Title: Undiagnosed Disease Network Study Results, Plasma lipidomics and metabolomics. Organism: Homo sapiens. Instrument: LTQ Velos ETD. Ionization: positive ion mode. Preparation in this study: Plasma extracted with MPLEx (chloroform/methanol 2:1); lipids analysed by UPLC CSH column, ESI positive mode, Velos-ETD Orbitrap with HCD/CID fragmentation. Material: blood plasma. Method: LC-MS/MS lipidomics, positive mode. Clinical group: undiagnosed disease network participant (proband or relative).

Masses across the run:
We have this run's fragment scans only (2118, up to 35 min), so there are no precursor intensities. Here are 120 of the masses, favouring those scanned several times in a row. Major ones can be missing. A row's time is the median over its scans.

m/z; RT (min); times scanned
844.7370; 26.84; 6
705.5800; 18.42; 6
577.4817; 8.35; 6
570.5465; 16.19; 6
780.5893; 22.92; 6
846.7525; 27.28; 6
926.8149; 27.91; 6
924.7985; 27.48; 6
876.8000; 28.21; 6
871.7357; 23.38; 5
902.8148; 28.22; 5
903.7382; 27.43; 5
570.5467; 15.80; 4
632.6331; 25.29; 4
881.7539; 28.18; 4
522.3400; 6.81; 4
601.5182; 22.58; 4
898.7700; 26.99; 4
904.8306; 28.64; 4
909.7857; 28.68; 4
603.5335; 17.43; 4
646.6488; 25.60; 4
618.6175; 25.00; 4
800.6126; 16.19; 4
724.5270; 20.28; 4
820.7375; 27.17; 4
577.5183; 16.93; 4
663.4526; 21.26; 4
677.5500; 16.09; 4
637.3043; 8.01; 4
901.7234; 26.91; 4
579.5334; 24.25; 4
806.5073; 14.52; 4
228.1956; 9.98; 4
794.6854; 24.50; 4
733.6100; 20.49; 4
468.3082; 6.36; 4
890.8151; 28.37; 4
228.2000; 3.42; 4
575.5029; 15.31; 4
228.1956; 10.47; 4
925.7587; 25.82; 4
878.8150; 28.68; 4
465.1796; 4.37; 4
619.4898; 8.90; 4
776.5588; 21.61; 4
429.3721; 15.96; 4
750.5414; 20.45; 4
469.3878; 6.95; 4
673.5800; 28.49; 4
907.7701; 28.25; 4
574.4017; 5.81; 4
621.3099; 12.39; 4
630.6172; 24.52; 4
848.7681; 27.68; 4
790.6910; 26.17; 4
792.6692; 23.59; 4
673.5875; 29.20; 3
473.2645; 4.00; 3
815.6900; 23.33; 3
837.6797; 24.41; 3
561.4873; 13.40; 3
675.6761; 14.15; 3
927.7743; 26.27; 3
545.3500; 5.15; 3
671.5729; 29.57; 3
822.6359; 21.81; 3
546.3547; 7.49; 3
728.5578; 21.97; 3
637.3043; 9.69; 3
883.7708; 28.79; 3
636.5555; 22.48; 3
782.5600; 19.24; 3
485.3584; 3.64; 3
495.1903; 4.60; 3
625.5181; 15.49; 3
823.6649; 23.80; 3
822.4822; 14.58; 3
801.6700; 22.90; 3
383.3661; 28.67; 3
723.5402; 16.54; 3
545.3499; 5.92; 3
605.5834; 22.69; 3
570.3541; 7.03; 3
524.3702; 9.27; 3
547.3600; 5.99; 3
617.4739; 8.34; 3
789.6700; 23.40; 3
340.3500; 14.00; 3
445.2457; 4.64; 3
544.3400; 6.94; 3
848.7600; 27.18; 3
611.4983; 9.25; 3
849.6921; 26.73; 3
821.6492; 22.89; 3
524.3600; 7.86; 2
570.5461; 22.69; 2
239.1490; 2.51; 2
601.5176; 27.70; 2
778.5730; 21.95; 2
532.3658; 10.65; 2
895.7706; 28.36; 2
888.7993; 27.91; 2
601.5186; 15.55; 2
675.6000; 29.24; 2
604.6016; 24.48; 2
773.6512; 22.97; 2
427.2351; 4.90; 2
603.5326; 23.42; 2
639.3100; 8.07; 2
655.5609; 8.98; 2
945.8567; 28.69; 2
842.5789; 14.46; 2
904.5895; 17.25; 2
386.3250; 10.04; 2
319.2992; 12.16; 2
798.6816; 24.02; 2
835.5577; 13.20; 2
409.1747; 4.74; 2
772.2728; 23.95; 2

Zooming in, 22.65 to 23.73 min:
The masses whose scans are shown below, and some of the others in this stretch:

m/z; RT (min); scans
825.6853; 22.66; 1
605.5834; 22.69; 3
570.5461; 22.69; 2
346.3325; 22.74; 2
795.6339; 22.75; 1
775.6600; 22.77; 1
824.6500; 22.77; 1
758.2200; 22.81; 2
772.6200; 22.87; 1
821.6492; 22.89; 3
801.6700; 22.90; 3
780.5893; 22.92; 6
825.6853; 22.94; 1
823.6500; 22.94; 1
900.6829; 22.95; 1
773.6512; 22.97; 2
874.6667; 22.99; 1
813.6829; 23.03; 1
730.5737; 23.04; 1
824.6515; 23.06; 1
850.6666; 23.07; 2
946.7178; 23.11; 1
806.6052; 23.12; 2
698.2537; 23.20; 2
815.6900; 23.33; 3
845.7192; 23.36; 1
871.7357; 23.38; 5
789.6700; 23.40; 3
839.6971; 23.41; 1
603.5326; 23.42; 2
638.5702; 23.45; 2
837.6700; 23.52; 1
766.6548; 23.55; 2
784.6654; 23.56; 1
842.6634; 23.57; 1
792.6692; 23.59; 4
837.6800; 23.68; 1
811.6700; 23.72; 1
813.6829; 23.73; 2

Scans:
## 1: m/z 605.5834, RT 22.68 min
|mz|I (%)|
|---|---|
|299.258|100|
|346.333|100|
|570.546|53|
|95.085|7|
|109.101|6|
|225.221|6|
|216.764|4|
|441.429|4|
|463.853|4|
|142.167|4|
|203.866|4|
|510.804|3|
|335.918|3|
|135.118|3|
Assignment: Reads as inorganic or metal-containing ion. This scan alone may not settle the call.

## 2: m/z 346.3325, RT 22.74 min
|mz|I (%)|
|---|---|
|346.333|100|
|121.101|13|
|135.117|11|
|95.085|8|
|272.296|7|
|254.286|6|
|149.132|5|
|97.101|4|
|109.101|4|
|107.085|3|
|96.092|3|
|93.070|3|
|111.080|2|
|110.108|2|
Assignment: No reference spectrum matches. No formula scored well. Low-mass fragments fit 135.117 C10H15+, 121.101 C9H13+, 111.080 C7H11O+, 109.101 C8H13+, 107.085 C8H11+, 97.101 C7H13+, 95.085 C7H11+, 93.070 C7H9+.

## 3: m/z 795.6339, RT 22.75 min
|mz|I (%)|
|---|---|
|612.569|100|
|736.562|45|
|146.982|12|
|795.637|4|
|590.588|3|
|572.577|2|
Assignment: C44H89N2NaO6P+; most likely C44H89N2O6P as [M+Na]+. No structure assigned. Likely class: Sphingolipids.
Fragment ions:
146.982 = C2H5NaO4P+
736.562 = C41H80NNaO6P+
795.637 = C44H89N2NaO6P+ (precursor)

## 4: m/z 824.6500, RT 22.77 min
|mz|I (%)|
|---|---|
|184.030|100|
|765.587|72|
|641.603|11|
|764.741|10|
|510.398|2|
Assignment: Ion formula probably C48H91NO7P+. This scan alone may not settle the call.

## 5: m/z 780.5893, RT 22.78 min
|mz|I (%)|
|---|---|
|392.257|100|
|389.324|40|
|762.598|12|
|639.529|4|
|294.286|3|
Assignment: Ion formula probably C45H83NO7P+. Likely class: Glycerophospholipids. This scan alone may not settle the call.

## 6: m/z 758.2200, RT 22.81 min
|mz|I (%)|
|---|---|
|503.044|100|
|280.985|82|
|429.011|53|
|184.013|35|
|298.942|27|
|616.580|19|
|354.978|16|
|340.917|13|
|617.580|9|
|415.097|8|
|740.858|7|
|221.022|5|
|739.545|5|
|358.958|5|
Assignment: Reads as siloxane background ion. This scan alone may not settle the call.

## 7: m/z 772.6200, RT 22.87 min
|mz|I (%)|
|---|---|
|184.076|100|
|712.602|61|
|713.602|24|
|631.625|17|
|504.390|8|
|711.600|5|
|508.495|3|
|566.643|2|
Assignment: Ion formula probably C44H87NO7P+. This scan alone may not settle the call.
Fragment ions:
184.076 = C12H10NO+
712.602 = C42H83NO5P+

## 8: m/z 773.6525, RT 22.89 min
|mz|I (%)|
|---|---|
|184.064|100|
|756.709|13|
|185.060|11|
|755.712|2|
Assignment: A weak lead: SM 39:1;O2, C44H89N2O6P, [M+H]+. Another ion of the same compound would help confirm this.
Fragment ions:
185.060 = C12H9O2+

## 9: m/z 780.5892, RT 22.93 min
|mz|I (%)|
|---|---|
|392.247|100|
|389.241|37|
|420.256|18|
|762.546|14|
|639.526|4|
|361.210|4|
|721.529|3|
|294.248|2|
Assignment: Ion formula probably C45H83NO7P+. This scan alone may not settle the call.
Fragment ions:
392.247 = C23H37O3P+•

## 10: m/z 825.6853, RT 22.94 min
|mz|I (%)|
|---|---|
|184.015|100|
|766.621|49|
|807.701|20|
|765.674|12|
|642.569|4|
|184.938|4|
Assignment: Probably SM 43:3;O2, C48H93N2O6P, as [M+H]+. This scan alone may not settle the call.
Fragment ions:
184.015 = C7H7NO3P+
766.621 = C46H87O6P+•

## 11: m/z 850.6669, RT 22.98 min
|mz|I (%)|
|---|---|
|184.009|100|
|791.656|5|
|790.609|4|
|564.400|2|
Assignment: Ion formula probably C50H93NO7P+. This scan alone may not settle the call. Some main peaks are unassigned, so the spectrum may be mixed.

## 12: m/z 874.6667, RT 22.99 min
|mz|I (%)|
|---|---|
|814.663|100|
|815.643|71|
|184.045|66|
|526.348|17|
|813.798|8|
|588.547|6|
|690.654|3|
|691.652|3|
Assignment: Ion formula probably C52H93NO7P+. This scan alone may not settle the call.

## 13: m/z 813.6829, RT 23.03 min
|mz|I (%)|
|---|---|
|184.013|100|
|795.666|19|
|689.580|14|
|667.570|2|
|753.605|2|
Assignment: Ion formula probably C47H94N2O6P+. This scan alone may not settle the call.

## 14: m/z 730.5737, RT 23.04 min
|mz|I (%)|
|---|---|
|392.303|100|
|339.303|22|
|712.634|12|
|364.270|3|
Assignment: Composition C41H81NO7P+; not identified further. Likely class: Glycerophospholipids. This scan alone may not settle the call.

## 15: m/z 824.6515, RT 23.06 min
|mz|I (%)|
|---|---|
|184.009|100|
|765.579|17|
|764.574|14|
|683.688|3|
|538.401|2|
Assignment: Ion formula probably C48H91NO7P+. This scan alone may not settle the call. Some main peaks are unassigned, so the spectrum may be mixed.

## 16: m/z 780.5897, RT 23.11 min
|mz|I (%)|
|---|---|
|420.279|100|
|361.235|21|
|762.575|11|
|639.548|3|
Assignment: A weak lead: PE 40:3, C45H84NO8P, [M+H-H2O]+. This scan alone may not settle the call.

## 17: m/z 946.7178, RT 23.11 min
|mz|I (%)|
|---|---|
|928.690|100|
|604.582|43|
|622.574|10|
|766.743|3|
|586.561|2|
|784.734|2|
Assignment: Ion formula probably C52H100NO13+. This scan alone may not settle the call.

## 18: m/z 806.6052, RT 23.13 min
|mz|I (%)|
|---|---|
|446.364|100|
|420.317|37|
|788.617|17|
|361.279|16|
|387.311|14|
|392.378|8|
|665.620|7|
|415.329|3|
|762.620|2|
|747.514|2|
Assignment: Ion formula probably C47H85NO7P+.
Fragment ions:
446.364 = C28H48NO3+
665.620 = C46H81O2+

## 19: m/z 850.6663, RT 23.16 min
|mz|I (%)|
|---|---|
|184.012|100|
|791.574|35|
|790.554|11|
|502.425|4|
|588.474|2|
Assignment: Ion formula probably C50H93NO7P+. This scan alone may not settle the call.

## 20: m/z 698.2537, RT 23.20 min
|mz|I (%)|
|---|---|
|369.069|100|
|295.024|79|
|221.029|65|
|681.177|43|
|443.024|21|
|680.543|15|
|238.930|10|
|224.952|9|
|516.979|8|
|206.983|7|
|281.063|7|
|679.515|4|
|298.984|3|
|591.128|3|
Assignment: Reads as siloxane background ion. This scan alone may not settle the call.

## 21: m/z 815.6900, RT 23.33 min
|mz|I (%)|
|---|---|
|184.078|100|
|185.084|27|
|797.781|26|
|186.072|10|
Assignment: Ion formula probably C47H94N2O6P+. The selected precursor is its M+2 isotope peak.

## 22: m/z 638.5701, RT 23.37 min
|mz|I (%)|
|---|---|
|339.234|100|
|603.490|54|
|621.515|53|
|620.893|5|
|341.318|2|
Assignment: Ion formula probably C39H76NO5+. This scan alone may not settle the call. Some main peaks are unassigned, so the spectrum may be mixed.

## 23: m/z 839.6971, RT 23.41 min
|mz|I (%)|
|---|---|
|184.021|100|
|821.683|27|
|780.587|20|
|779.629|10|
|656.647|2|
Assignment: Ion formula probably C49H96N2O6P+. This scan alone may not settle the call. Some main peaks are unassigned, so the spectrum may be mixed.

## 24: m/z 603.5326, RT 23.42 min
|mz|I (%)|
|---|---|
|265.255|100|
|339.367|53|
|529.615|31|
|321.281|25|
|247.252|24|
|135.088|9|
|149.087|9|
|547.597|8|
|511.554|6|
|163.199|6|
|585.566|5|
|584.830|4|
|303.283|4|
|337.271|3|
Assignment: Composition C39H71O4+; not identified further. This scan alone may not settle the call.

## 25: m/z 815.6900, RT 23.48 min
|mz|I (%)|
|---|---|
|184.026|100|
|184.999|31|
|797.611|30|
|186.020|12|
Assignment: Ion formula probably C47H94N2O6P+. The selected precursor is its M+2 isotope peak.

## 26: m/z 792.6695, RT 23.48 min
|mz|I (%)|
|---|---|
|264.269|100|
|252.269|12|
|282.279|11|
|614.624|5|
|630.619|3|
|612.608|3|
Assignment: Probably HexCer 42:2;O2, C48H91NO8, as [M+H-H2O]+.
Fragment ions:
252.269 = C17H34N+
264.269 = C18H34N+
282.279 = C18H36NO+
614.624 = C42H80NO+

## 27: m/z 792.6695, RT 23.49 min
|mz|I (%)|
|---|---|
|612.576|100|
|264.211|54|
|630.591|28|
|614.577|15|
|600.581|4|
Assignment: Composition C48H90NO7+; not identified further. This scan alone may not settle the call.

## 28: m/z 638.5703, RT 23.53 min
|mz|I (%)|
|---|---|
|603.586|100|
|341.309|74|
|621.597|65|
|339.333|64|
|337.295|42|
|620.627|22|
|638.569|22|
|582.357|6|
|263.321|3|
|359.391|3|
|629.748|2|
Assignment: Ion formula probably C39H76NO5+. Some main peaks are unassigned, so the spectrum may be mixed.

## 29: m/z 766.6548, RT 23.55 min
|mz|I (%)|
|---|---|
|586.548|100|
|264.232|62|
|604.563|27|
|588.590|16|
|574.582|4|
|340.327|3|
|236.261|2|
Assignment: C46H88NO7+; most likely C46H89NO8 as [M+H-H2O]+. No structure assigned. This scan alone may not settle the call.
Fragment ions:
264.232 = C17H30NO+
586.548 = C43H70+•

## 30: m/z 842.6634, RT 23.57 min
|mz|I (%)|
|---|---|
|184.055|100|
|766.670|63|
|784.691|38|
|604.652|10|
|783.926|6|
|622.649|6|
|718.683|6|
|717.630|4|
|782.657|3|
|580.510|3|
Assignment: Ion formula probably C48H93NO8P+. This scan alone may not settle the call. Some main peaks are unassigned, so the spectrum may be mixed.

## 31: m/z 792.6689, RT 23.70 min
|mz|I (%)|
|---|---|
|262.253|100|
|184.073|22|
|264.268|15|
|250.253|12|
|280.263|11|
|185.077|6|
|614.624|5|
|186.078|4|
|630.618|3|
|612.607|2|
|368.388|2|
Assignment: A weak lead: HexCer 42:2;O2, C48H91NO8, [M+H-H2O]+.
Fragment ions:
250.253 = C17H32N+
262.253 = C18H32N+
264.268 = C18H34N+
280.263 = C18H34NO+
614.624 = C42H80NO+

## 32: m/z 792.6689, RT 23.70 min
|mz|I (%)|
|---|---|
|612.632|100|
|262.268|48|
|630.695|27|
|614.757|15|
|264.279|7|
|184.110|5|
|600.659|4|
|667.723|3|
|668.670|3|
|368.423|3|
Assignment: Composition C48H90NO7+; not identified further. This scan alone may not settle the call.

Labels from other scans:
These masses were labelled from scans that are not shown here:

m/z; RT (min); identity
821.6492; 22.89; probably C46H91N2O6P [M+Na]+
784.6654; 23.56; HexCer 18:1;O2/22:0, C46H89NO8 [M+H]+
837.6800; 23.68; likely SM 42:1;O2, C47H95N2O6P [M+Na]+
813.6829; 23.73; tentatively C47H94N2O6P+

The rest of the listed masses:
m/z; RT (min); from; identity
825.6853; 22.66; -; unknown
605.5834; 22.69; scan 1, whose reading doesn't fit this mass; unknown
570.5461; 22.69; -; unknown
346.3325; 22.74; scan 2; unknown
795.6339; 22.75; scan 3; probably C44H89N2O6P [M+Na]+
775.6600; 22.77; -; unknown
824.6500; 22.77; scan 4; tentatively C48H91NO7P+
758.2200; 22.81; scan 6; probably a siloxane background ion
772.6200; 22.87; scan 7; tentatively C44H87NO7P+
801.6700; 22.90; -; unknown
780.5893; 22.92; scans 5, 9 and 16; tentatively PE 40:3, C45H84NO8P [M+H-H2O]+
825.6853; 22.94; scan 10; likely SM 43:3;O2, C48H93N2O6P [M+H]+
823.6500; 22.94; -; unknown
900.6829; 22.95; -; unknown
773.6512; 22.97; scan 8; tentatively SM 39:1;O2, C44H89N2O6P [M+H]+
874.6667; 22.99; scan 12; tentatively C52H93NO7P+
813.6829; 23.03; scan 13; tentatively C47H94N2O6P+
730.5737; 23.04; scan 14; probably C41H81NO7P+
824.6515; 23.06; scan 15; tentatively C48H91NO7P+ (the spectrum may be mixed)
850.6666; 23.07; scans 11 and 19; tentatively C50H93NO7P+ (the spectrum may be mixed)
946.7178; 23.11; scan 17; tentatively C52H100NO13+
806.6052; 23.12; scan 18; tentatively C47H85NO7P+
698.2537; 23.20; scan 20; probably a siloxane background ion
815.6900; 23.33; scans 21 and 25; perhaps an isotope peak of C47H94N2O6P+
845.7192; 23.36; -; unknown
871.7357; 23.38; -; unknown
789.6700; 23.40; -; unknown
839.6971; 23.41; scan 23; tentatively C49H96N2O6P+ (the spectrum may be mixed)
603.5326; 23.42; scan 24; probably C39H71O4+
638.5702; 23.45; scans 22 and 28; tentatively C39H76NO5+ (the spectrum may be mixed)
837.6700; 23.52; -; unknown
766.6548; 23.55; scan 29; probably C46H89NO8 [M+H-H2O]+
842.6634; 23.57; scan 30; tentatively C48H93NO8P+ (the spectrum may be mixed)
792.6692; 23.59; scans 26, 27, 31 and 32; likely HexCer 42:2;O2, C48H91NO8 [M+H-H2O]+
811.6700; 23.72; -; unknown